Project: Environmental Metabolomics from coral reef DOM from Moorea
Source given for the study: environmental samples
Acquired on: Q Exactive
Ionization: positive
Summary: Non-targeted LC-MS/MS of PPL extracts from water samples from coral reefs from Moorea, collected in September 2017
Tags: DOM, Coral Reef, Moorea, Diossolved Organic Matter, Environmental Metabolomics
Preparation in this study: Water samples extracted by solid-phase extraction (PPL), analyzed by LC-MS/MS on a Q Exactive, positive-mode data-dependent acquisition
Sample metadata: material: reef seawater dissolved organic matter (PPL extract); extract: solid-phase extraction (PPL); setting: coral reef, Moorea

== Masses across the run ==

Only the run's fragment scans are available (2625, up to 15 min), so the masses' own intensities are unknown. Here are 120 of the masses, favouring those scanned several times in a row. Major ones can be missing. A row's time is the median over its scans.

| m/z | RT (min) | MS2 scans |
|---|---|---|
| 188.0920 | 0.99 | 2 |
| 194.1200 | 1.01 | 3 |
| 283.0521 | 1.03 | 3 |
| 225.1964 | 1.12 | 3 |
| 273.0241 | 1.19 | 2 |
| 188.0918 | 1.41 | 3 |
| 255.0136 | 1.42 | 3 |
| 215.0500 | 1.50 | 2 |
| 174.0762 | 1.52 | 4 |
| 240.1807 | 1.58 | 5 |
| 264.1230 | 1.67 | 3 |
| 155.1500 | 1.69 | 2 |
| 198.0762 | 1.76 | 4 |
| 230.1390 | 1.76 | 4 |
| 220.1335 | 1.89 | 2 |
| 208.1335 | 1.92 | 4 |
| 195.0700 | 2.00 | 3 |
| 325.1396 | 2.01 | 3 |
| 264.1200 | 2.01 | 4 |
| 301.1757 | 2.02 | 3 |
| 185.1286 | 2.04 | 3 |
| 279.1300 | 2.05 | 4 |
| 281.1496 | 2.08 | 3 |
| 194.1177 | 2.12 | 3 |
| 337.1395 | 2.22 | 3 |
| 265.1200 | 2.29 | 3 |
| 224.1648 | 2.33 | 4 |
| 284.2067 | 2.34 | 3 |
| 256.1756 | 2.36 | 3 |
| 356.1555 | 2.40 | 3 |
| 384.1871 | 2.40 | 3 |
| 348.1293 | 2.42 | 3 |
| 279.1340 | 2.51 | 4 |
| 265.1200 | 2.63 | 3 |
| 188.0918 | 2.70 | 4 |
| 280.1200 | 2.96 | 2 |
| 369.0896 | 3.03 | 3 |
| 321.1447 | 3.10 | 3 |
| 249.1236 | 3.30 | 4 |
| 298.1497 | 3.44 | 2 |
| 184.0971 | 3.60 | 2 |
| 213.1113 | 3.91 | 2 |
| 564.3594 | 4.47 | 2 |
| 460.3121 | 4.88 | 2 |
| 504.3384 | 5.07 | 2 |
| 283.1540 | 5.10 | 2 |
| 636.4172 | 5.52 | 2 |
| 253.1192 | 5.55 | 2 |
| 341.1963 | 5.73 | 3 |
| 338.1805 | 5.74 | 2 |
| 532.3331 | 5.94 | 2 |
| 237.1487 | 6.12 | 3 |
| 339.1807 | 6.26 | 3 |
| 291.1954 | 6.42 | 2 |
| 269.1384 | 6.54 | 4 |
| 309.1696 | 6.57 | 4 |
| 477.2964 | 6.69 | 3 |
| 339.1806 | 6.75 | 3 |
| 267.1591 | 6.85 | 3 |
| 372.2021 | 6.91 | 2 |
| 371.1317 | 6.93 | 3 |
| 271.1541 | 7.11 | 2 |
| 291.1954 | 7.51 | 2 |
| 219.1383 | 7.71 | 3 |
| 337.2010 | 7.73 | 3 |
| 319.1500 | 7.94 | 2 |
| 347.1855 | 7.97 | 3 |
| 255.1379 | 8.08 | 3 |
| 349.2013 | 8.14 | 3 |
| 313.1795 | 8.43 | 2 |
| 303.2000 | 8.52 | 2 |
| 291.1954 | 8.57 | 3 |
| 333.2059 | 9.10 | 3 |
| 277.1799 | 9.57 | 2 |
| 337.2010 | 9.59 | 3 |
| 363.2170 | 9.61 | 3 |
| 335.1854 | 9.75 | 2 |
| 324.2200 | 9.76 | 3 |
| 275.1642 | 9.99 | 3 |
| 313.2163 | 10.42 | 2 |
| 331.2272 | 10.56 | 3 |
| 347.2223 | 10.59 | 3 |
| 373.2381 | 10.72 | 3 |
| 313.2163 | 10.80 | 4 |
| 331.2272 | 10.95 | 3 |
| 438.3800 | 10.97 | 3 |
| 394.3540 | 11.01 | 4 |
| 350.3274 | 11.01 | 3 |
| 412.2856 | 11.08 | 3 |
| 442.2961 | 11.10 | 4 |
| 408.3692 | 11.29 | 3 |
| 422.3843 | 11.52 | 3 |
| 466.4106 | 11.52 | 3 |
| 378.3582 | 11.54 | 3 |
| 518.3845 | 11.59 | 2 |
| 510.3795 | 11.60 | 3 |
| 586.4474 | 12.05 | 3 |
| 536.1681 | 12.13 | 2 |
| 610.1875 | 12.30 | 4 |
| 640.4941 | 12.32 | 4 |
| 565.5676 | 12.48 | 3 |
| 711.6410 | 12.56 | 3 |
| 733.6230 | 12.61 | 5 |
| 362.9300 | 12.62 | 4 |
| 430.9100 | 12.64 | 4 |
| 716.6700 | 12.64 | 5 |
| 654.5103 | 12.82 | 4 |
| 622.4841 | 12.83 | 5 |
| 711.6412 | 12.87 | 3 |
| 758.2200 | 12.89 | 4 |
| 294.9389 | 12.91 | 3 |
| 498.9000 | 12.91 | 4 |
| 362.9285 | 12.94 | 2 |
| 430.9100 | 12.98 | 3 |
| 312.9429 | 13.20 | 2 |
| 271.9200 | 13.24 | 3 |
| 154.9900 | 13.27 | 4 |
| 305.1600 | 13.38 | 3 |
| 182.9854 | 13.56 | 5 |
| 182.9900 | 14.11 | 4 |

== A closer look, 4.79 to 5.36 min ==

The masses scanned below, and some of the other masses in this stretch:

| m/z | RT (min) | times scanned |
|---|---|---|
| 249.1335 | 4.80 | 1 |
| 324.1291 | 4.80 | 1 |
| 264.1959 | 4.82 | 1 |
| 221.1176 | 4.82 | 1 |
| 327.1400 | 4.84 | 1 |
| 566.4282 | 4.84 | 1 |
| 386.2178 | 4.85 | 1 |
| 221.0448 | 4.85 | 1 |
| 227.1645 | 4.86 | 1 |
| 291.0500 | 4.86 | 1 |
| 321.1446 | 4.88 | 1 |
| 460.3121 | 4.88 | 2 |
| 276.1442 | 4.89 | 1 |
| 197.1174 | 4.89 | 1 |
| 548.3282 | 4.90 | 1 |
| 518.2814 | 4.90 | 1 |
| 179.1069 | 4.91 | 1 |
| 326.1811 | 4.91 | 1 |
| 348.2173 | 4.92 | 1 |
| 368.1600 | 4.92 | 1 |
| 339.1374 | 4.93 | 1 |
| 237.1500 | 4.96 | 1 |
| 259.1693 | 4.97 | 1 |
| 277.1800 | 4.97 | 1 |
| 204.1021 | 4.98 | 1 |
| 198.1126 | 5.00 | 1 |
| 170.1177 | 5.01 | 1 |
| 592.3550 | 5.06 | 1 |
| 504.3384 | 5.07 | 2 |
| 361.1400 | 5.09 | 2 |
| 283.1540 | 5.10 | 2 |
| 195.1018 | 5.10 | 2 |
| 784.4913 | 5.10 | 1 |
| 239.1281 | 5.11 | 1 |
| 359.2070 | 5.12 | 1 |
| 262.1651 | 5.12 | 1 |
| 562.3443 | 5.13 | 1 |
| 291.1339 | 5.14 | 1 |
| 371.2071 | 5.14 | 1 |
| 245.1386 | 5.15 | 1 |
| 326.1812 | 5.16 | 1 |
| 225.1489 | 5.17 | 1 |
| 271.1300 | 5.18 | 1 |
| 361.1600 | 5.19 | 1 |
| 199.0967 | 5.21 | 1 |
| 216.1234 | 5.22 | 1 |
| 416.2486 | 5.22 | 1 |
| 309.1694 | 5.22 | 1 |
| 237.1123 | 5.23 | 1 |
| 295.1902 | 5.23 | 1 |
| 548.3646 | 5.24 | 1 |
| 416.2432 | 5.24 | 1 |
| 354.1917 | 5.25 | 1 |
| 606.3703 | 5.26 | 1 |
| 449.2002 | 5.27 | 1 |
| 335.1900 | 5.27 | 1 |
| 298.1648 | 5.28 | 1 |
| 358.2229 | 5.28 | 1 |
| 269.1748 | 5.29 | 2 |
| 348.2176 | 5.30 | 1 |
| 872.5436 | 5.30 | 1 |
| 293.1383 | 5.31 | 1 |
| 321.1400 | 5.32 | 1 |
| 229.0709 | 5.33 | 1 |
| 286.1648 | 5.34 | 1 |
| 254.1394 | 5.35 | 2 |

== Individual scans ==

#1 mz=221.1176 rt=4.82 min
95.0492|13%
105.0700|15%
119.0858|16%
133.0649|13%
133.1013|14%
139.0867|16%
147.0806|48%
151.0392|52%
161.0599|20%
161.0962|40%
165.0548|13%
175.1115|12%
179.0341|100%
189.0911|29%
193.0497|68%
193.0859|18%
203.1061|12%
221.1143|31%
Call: Composition C13H17O3+; not identified further. Confidence 0.96.
Assigned peaks:
  95.0492: C6H7O+
  105.0700: C8H9+
  119.0858: C9H11+
  133.0649: C9H9O+
  133.1013: C10H13+
  147.0806: C10H11O+
  151.0392: C8H7O3+
  161.0599: C10H9O2+
  161.0962: C11H13O+
  165.0548: C9H9O3+
  175.1115: C12H15O+
  189.0911: C12H13O2+
  193.0859: C11H13O3+
  203.1061: C13H15O2+

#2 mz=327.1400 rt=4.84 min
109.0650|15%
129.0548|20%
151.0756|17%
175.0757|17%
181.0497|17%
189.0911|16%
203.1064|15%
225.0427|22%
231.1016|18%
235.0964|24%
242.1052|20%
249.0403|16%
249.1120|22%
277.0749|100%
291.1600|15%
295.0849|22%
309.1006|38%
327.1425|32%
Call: Fragments with one fitting formula: 151.0756 C9H11O2+, 129.0548 C6H9O3+, 109.0650 C7H9O+.

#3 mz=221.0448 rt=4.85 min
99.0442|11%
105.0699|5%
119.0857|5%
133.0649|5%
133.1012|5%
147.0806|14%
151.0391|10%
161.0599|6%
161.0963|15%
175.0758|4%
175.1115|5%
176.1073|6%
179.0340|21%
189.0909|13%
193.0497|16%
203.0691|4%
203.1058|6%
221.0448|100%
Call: Composition C11H9O5+; not identified further.

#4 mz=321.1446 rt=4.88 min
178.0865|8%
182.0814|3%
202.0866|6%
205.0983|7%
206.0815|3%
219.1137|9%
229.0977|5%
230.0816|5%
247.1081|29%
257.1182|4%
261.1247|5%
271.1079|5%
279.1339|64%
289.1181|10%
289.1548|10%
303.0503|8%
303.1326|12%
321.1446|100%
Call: Likely formula C16H20N2O5 ([M+H]+, ion C16H21N2O5+). Confidence 0.84.
Assigned peaks:
  178.0865: C10H12NO2+
  182.0814: C9H12NO3+
  202.0866: C12H12NO2+
  205.0983: C11H13N2O2+
  206.0815: C11H12NO3+
  219.1137: C12H15N2O2+
  229.0977: C13H13N2O2+
  230.0816: C13H12NO3+
  247.1081: C13H15N2O3+
  271.1079: C15H15N2O3+
  279.1339: C14H19N2O4+
  289.1181: C15H17N2O4+
  321.1446: C16H21N2O5+ (precursor)

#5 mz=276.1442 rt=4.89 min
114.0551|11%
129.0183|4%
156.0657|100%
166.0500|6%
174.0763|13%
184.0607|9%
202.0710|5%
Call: Likely formula C12H21NO6 ([M+H]+, ion C12H22NO6+). Confidence 0.95.
Assigned peaks:
  114.0551: C5H8NO2+
  129.0183: C5H5O4+
  156.0657: C7H10NO3+
  174.0763: C7H12NO4+
  202.0710: C8H12NO5+

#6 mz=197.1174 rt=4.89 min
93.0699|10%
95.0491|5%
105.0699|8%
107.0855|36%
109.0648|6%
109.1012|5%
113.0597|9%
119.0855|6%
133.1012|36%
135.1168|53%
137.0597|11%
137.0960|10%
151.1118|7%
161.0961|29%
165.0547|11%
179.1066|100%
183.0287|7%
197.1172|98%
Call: Putatively Loliolide (C11H16O3, [M+H]+): CC1(C)CC(O)CC2(C)OC(=O)C=C12 Isomers are not excluded.
Assigned peaks:
  93.0699: C7H9+
  95.0491: C6H7O+
  105.0699: C8H9+
  107.0855: C8H11+
  109.0648: C7H9O+
  109.1012: C8H13+
  113.0597: C6H9O2+
  119.0855: C9H11+
  133.1012: C10H13+
  135.1168: C10H15+
  137.0597: C8H9O2+
  137.0960: C9H13O+
  151.1118: C10H15O+
  161.0961: C11H13O+
  179.1066: C11H15O2+
  197.1172: C11H17O3+ (precursor)

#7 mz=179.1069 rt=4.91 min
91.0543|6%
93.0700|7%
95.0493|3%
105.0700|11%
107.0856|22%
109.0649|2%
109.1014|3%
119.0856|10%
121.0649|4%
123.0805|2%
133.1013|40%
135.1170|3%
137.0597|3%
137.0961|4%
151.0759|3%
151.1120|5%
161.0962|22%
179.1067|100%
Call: Composition C11H15O2+; not identified further. Confidence 1.00.
Assigned peaks:
  91.0543: C7H7+
  93.0700: C7H9+
  95.0493: C6H7O+
  105.0700: C8H9+
  107.0856: C8H11+
  109.0649: C7H9O+
  109.1014: C8H13+
  119.0856: C9H11+
  121.0649: C8H9O+
  123.0805: C8H11O+
  133.1013: C10H13+
  135.1170: C10H15+
  137.0597: C8H9O2+
  137.0961: C9H13O+
  151.0759: C9H11O2+
  151.1120: C10H15O+
  161.0962: C11H13O+
  179.1067: C11H15O2+ (precursor)

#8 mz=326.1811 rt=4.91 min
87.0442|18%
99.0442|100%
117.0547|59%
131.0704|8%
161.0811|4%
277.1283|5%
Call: Likely formula C13H24O8 ([M+NH4]+, ion C13H28NO8+). Confidence 0.98.
Assigned peaks:
  87.0442: C4H7O2+
  99.0442: C5H7O2+
  117.0547: C5H9O3+
  131.0704: C6H11O3+
  161.0811: C7H13O4+
  277.1283: C12H21O7+
Possible structures for C13H24O8 [M+NH4]+ (probability):
  COC(=O)CCOCCOCCOCCOCCC(=O)O: 26%
  COC(=O)CCOCCOCCOCCOCC(=O)OC: 16%
  none of these: 58%

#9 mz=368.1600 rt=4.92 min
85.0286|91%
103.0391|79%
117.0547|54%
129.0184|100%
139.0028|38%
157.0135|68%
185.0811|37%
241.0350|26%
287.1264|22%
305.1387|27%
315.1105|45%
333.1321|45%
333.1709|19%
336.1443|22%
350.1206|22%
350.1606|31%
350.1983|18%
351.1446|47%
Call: Fragments with one fitting formula: 157.0135 C6H5O5+, 129.0184 C5H5O4+, 117.0547 C5H9O3+, 103.0391 C4H7O3+, 85.0286 C4H5O2+.

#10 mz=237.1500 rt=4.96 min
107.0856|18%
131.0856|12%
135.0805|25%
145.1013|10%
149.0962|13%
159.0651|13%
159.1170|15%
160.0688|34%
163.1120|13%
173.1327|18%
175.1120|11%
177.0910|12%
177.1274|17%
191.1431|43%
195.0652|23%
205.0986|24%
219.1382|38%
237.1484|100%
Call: Fragments with one fitting formula: 173.1327 C13H17+, 163.1120 C11H15O+, 159.1170 C12H15+, 149.0962 C10H13O+, 135.0805 C9H11O+, 107.0856 C8H11+.

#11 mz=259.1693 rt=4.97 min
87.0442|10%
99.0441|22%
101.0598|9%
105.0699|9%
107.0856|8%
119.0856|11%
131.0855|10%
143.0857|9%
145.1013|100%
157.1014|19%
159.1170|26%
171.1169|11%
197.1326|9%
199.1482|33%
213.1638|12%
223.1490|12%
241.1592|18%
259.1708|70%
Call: Composition C17H23O2+; not identified further. Confidence 1.00.
Assigned peaks:
  87.0442: C4H7O2+
  99.0441: C5H7O2+
  101.0598: C5H9O2+
  105.0699: C8H9+
  107.0856: C8H11+
  119.0856: C9H11+
  143.0857: C11H11+
  157.1014: C12H13+
  159.1170: C12H15+
  171.1169: C13H15+
  197.1326: C15H17+
  199.1482: C15H19+
  213.1638: C16H21+
  223.1490: C17H19+
  241.1592: C17H21O+
  259.1708: C17H23O2+ (precursor)

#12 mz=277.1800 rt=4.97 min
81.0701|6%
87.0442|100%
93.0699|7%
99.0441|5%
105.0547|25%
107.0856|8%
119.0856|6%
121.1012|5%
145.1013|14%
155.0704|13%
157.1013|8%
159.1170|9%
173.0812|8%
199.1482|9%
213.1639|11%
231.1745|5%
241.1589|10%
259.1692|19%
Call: Composition C17H25O3+; not identified further. Confidence 1.00.
Assigned peaks:
  81.0701: C6H9+
  87.0442: C4H7O2+
  93.0699: C7H9+
  99.0441: C5H7O2+
  105.0547: C4H9O3+
  107.0856: C8H11+
  119.0856: C9H11+
  121.1012: C9H13+
  155.0704: C8H11O3+
  157.1013: C12H13+
  159.1170: C12H15+
  199.1482: C15H19+
  213.1639: C16H21+
  231.1745: C16H23O+
  241.1589: C17H21O+
  259.1692: C17H23O2+

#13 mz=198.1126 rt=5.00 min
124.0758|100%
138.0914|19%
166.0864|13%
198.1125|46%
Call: Likely formula C10H15NO3 ([M+H]+, ion C10H16NO3+). Confidence 0.73.
Assigned peaks:
  124.0758: C7H10NO+
  138.0914: C8H12NO+
  166.0864: C9H12NO2+
  198.1125: C10H16NO3+ (precursor)

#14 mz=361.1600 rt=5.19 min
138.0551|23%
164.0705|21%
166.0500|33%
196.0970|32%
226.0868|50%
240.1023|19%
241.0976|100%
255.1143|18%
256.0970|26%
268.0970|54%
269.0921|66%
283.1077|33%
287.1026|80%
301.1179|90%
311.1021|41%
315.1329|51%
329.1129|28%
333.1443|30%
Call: Fragments with one fitting formula: 138.0551 C7H8NO2+.

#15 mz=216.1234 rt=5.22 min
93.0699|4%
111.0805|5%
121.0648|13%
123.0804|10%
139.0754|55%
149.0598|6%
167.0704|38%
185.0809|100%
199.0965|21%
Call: Composition C10H18NO4+; not identified further. Confidence 1.00.
Assigned peaks:
  93.0699: C7H9+
  111.0805: C7H11O+
  121.0648: C8H9O+
  123.0804: C8H11O+
  139.0754: C8H11O2+
  149.0598: C9H9O2+
  167.0704: C9H11O3+
  185.0809: C9H13O4+
  199.0965: C10H15O4+

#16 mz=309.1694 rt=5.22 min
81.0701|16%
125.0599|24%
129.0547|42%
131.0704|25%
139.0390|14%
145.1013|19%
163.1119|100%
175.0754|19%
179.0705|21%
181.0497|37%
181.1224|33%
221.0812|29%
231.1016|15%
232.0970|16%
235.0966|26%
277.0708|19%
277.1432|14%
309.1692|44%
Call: Ion formula probably C17H25O5+. Confidence 0.86.
Assigned peaks:
  81.0701: C6H9+
  125.0599: C7H9O2+
  129.0547: C6H9O3+
  131.0704: C6H11O3+
  139.0390: C7H7O3+
  163.1119: C11H15O+
  175.0754: C11H11O2+
  179.0705: C10H11O3+
  181.0497: C9H9O4+
  181.1224: C11H17O2+
  221.0812: C12H13O4+
  231.1016: C14H15O3+
  235.0966: C13H15O4+
  277.1432: C16H21O4+
  309.1692: C17H25O5+ (precursor)

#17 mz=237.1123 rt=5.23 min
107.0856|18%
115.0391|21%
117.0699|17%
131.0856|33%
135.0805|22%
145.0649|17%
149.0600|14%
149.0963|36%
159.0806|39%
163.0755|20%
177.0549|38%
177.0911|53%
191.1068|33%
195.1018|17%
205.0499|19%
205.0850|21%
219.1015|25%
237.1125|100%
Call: Composition C13H17O4+; not identified further. Confidence 1.00.
Assigned peaks:
  107.0856: C8H11+
  115.0391: C5H7O3+
  117.0699: C9H9+
  135.0805: C9H11O+
  145.0649: C10H9O+
  149.0600: C9H9O2+
  149.0963: C10H13O+
  159.0806: C11H11O+
  163.0755: C10H11O2+
  177.0549: C10H9O3+
  177.0911: C11H13O2+
  191.1068: C12H15O2+
  195.1018: C11H15O3+
  219.1015: C13H15O3+
  237.1125: C13H17O4+ (precursor)

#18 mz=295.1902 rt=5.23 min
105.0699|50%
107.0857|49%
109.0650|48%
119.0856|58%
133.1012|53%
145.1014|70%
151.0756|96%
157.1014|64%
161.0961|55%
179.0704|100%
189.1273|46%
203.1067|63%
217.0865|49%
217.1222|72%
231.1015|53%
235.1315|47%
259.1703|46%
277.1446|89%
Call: Likely formula C17H26O4 ([M+H]+, ion C17H27O4+). Confidence 0.83.
Assigned peaks:
  105.0699: C8H9+
  107.0857: C8H11+
  109.0650: C7H9O+
  119.0856: C9H11+
  133.1012: C10H13+
  151.0756: C9H11O2+
  157.1014: C12H13+
  161.0961: C11H13O+
  179.0704: C10H11O3+
  189.1273: C13H17O+
  217.1222: C14H17O2+
  259.1703: C17H23O2+

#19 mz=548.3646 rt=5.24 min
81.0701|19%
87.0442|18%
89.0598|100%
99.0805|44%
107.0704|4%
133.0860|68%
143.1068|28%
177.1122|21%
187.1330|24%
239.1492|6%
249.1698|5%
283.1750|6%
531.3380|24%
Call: Likely formula C24H50O12 ([M+NH4]+, ion C24H54NO12+). Confidence 0.99.
Assigned peaks:
  81.0701: C6H9+
  87.0442: C4H7O2+
  89.0598: C4H9O2+
  99.0805: C6H11O+
  107.0704: C4H11O3+
  133.0860: C6H13O3+
  143.1068: C8H15O2+
  177.1122: C8H17O4+
  187.1330: C10H19O3+
  239.1492: C10H23O6+
  249.1698: C12H25O5+
  283.1750: C12H27O7+
  531.3380: C24H51O12+

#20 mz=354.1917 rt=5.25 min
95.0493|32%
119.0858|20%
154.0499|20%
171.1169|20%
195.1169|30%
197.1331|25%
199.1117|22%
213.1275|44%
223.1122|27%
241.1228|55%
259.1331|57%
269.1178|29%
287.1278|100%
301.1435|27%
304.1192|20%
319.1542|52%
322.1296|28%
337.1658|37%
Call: Composition C18H28NO6+; not identified further. Confidence 1.00.
Assigned peaks:
  95.0493: C6H7O+
  119.0858: C9H11+
  154.0499: C7H8NO3+
  171.1169: C13H15+
  195.1169: C15H15+
  197.1331: C15H17+
  213.1275: C15H17O+
  223.1122: C16H15O+
  241.1228: C16H17O2+
  259.1331: C16H19O3+
  269.1178: C17H17O3+
  287.1278: C17H19O4+
  301.1435: C18H21O4+
  319.1542: C18H23O5+
  337.1658: C18H25O6+

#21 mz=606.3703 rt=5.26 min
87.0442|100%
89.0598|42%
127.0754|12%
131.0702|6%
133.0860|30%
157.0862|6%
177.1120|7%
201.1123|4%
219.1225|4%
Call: Likely formula C26H52O14 ([M+NH4]+, ion C26H56NO14+). Confidence 0.99.
Assigned peaks:
  87.0442: C4H7O2+
  89.0598: C4H9O2+
  127.0754: C7H11O2+
  131.0702: C6H11O3+
  133.0860: C6H13O3+
  157.0862: C8H13O3+
  177.1120: C8H17O4+
  201.1123: C10H17O4+
  219.1225: C10H19O5+
Possible structures for C26H52O14 [M+NH4]+ (probability):
  CC(=O)OCCOCCOCCOCCOCCOCCOCCOCCOCCOCCOCCOCCO (in silico): 23%
  none of these: 77%

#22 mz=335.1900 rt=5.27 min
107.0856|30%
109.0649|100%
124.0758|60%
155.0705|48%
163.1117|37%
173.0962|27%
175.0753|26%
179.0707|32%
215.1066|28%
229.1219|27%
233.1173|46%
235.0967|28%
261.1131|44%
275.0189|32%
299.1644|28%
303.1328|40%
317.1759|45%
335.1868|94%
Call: Fragments with one fitting formula: 163.1117 C11H15O+, 124.0758 C7H10NO+, 109.0649 C7H9O+, 107.0856 C8H11+.

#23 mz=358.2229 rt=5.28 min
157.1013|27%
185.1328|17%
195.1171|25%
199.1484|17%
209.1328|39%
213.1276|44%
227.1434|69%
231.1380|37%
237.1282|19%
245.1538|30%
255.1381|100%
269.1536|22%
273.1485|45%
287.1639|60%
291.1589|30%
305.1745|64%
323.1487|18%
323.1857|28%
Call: Likely formula C18H28O6 ([M+NH4]+, ion C18H32NO6+). Confidence 0.96.
Assigned peaks:
  157.1013: C12H13+
  185.1328: C14H17+
  195.1171: C15H15+
  199.1484: C15H19+
  209.1328: C16H17+
  213.1276: C15H17O+
  227.1434: C16H19O+
  231.1380: C15H19O2+
  245.1538: C16H21O2+
  255.1381: C17H19O2+
  269.1536: C18H21O2+
  273.1485: C17H21O3+
  287.1639: C18H23O3+
  291.1589: C17H23O4+
  305.1745: C18H25O4+
  323.1857: C18H27O5+

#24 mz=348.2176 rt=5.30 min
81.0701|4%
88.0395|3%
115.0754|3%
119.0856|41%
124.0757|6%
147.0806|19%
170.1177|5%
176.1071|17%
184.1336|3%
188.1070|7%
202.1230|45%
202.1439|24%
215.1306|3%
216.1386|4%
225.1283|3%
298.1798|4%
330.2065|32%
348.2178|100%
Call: Likely formula C20H29NO4 ([M+H]+, ion C20H30NO4+). Confidence 0.86.
Assigned peaks:
  81.0701: C6H9+
  88.0395: C3H6NO2+
  115.0754: C6H11O2+
  119.0856: C9H11+
  124.0757: C7H10NO+
  147.0806: C10H11O+
  170.1177: C9H16NO2+
  176.1071: C11H14NO+
  184.1336: C10H18NO2+
  188.1070: C12H14NO+
  202.1230: C13H16NO+
  202.1439: C10H20NO3+
  216.1386: C14H18NO+
  298.1798: C19H24NO2+
  330.2065: C20H28NO3+
  348.2178: C20H30NO4+ (precursor)

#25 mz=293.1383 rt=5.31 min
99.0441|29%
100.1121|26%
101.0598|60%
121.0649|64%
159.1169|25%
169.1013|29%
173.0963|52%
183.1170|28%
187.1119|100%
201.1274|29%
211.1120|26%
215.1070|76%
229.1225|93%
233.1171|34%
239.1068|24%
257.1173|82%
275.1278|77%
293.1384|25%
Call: Composition C16H21O5+; not identified further. Confidence 1.00.
Assigned peaks:
  99.0441: C5H7O2+
  101.0598: C5H9O2+
  121.0649: C8H9O+
  159.1169: C12H15+
  169.1013: C13H13+
  173.0963: C12H13O+
  183.1170: C14H15+
  187.1119: C13H15O+
  201.1274: C14H17O+
  211.1120: C15H15O+
  215.1070: C14H15O2+
  229.1225: C15H17O2+
  233.1171: C14H17O3+
  239.1068: C16H15O2+
  257.1173: C16H17O3+
  275.1278: C16H19O4+
  293.1384: C16H21O5+ (precursor)

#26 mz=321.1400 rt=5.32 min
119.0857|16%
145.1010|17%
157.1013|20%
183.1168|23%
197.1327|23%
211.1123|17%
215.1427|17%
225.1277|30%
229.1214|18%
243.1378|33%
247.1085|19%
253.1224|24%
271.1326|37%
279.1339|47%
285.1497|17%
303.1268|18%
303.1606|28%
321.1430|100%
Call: Fragments with one fitting formula: 157.1013 C12H13+, 119.0857 C9H11+.

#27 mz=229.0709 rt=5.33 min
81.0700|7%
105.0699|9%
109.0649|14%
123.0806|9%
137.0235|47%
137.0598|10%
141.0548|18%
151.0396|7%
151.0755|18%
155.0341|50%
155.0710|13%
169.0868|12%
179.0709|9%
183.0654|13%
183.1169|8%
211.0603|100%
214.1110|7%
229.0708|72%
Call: Likely formula C10H12O6 ([M+H]+, ion C10H13O6+). Confidence 0.89.
Assigned peaks:
  81.0700: C6H9+
  105.0699: C8H9+
  109.0649: C7H9O+
  123.0806: C8H11O+
  137.0235: C7H5O3+
  137.0598: C8H9O2+
  141.0548: C7H9O3+
  151.0396: C8H7O3+
  151.0755: C9H11O2+
  155.0341: C7H7O4+
  155.0710: C8H11O3+
  183.0654: C9H11O4+
  211.0603: C10H11O5+
  229.0708: C10H13O6+ (precursor)

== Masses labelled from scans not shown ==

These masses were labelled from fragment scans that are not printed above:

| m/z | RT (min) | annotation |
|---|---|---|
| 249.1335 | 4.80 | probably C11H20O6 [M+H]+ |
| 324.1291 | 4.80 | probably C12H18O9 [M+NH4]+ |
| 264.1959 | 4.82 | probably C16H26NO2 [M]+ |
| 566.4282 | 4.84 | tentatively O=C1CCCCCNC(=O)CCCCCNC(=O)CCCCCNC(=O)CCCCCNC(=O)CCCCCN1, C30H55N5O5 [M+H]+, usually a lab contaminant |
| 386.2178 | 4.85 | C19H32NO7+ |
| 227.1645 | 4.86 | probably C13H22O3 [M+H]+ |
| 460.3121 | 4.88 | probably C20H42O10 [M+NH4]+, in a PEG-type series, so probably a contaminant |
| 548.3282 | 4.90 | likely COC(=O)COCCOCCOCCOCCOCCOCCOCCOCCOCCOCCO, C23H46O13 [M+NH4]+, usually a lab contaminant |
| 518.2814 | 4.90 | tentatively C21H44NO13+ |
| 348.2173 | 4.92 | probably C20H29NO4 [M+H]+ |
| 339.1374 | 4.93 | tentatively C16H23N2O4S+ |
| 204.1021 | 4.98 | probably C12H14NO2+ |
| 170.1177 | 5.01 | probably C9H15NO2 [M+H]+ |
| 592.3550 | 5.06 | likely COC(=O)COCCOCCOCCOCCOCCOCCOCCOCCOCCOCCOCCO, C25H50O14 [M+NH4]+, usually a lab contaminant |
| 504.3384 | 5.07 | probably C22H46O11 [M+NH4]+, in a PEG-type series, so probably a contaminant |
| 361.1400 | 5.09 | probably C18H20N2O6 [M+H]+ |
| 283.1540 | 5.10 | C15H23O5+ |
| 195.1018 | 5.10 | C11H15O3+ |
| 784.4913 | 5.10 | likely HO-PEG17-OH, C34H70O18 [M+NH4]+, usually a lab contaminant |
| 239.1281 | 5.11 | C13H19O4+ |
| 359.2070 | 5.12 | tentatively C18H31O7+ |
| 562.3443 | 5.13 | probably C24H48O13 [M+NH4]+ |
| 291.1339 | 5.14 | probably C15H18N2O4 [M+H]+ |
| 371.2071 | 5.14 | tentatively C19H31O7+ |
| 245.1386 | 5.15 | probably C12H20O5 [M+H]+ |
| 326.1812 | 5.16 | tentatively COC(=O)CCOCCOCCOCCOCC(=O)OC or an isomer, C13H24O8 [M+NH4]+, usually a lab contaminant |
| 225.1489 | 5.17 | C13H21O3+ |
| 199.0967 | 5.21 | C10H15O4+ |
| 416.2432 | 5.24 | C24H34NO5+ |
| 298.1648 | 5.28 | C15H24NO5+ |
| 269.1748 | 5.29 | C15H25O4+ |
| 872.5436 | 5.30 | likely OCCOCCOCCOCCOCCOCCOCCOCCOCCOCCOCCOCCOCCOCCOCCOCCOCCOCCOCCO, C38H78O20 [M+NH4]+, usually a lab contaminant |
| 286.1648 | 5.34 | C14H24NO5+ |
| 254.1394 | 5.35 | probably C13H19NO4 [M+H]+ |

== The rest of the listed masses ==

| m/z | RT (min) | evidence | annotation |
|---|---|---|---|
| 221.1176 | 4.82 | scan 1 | C13H17O3+ |
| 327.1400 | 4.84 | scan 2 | no label |
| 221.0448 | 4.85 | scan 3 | probably C11H9O5+ |
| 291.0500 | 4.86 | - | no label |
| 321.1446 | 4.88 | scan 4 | probably C16H20N2O5 [M+H]+ |
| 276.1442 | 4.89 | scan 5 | probably C12H21NO6 [M+H]+ |
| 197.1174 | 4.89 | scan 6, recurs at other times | putatively Loliolide, C11H16O3 [M+H]+ (perhaps background, or a peak's tail) |
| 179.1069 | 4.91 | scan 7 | C11H15O2+ |
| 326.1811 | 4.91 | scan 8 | probably C13H24O8 [M+NH4]+ |
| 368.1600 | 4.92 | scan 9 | no label |
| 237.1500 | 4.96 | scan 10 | no label |
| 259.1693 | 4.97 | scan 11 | C17H23O2+ |
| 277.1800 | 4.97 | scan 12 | C17H25O3+ |
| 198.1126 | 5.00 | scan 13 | probably C10H15NO3 [M+H]+ |
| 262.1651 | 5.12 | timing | probably [M+NH4]+ of the molecule that gives 245.1386 (C12H20O5) |
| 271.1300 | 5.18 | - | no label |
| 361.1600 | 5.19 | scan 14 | no label |
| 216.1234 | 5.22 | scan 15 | C10H18NO4+ |
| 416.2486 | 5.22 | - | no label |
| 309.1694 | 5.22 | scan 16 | tentatively C17H25O5+ |
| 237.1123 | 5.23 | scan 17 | C13H17O4+ |
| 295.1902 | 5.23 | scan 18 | probably C17H26O4 [M+H]+ |
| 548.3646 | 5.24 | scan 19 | probably C24H50O12 [M+NH4]+, in a PEG-type series, so probably a contaminant |
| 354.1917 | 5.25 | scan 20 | C18H28NO6+ |
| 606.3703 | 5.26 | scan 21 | probably C26H52O14 [M+NH4]+ |
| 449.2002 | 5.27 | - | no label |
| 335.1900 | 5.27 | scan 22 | no label |
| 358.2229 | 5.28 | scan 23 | probably C18H28O6 [M+NH4]+ |
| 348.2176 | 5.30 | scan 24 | probably C20H29NO4 [M+H]+ |
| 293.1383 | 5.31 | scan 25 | C16H21O5+ |
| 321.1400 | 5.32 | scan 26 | no label |
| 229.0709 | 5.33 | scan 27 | probably C10H12O6 [M+H]+ |

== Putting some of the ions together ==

- At 5.15 min, 2 masses probably come from one molecule, C12H20O5: 245.1386 [M+H]+ and 262.1651 [M+NH4]+.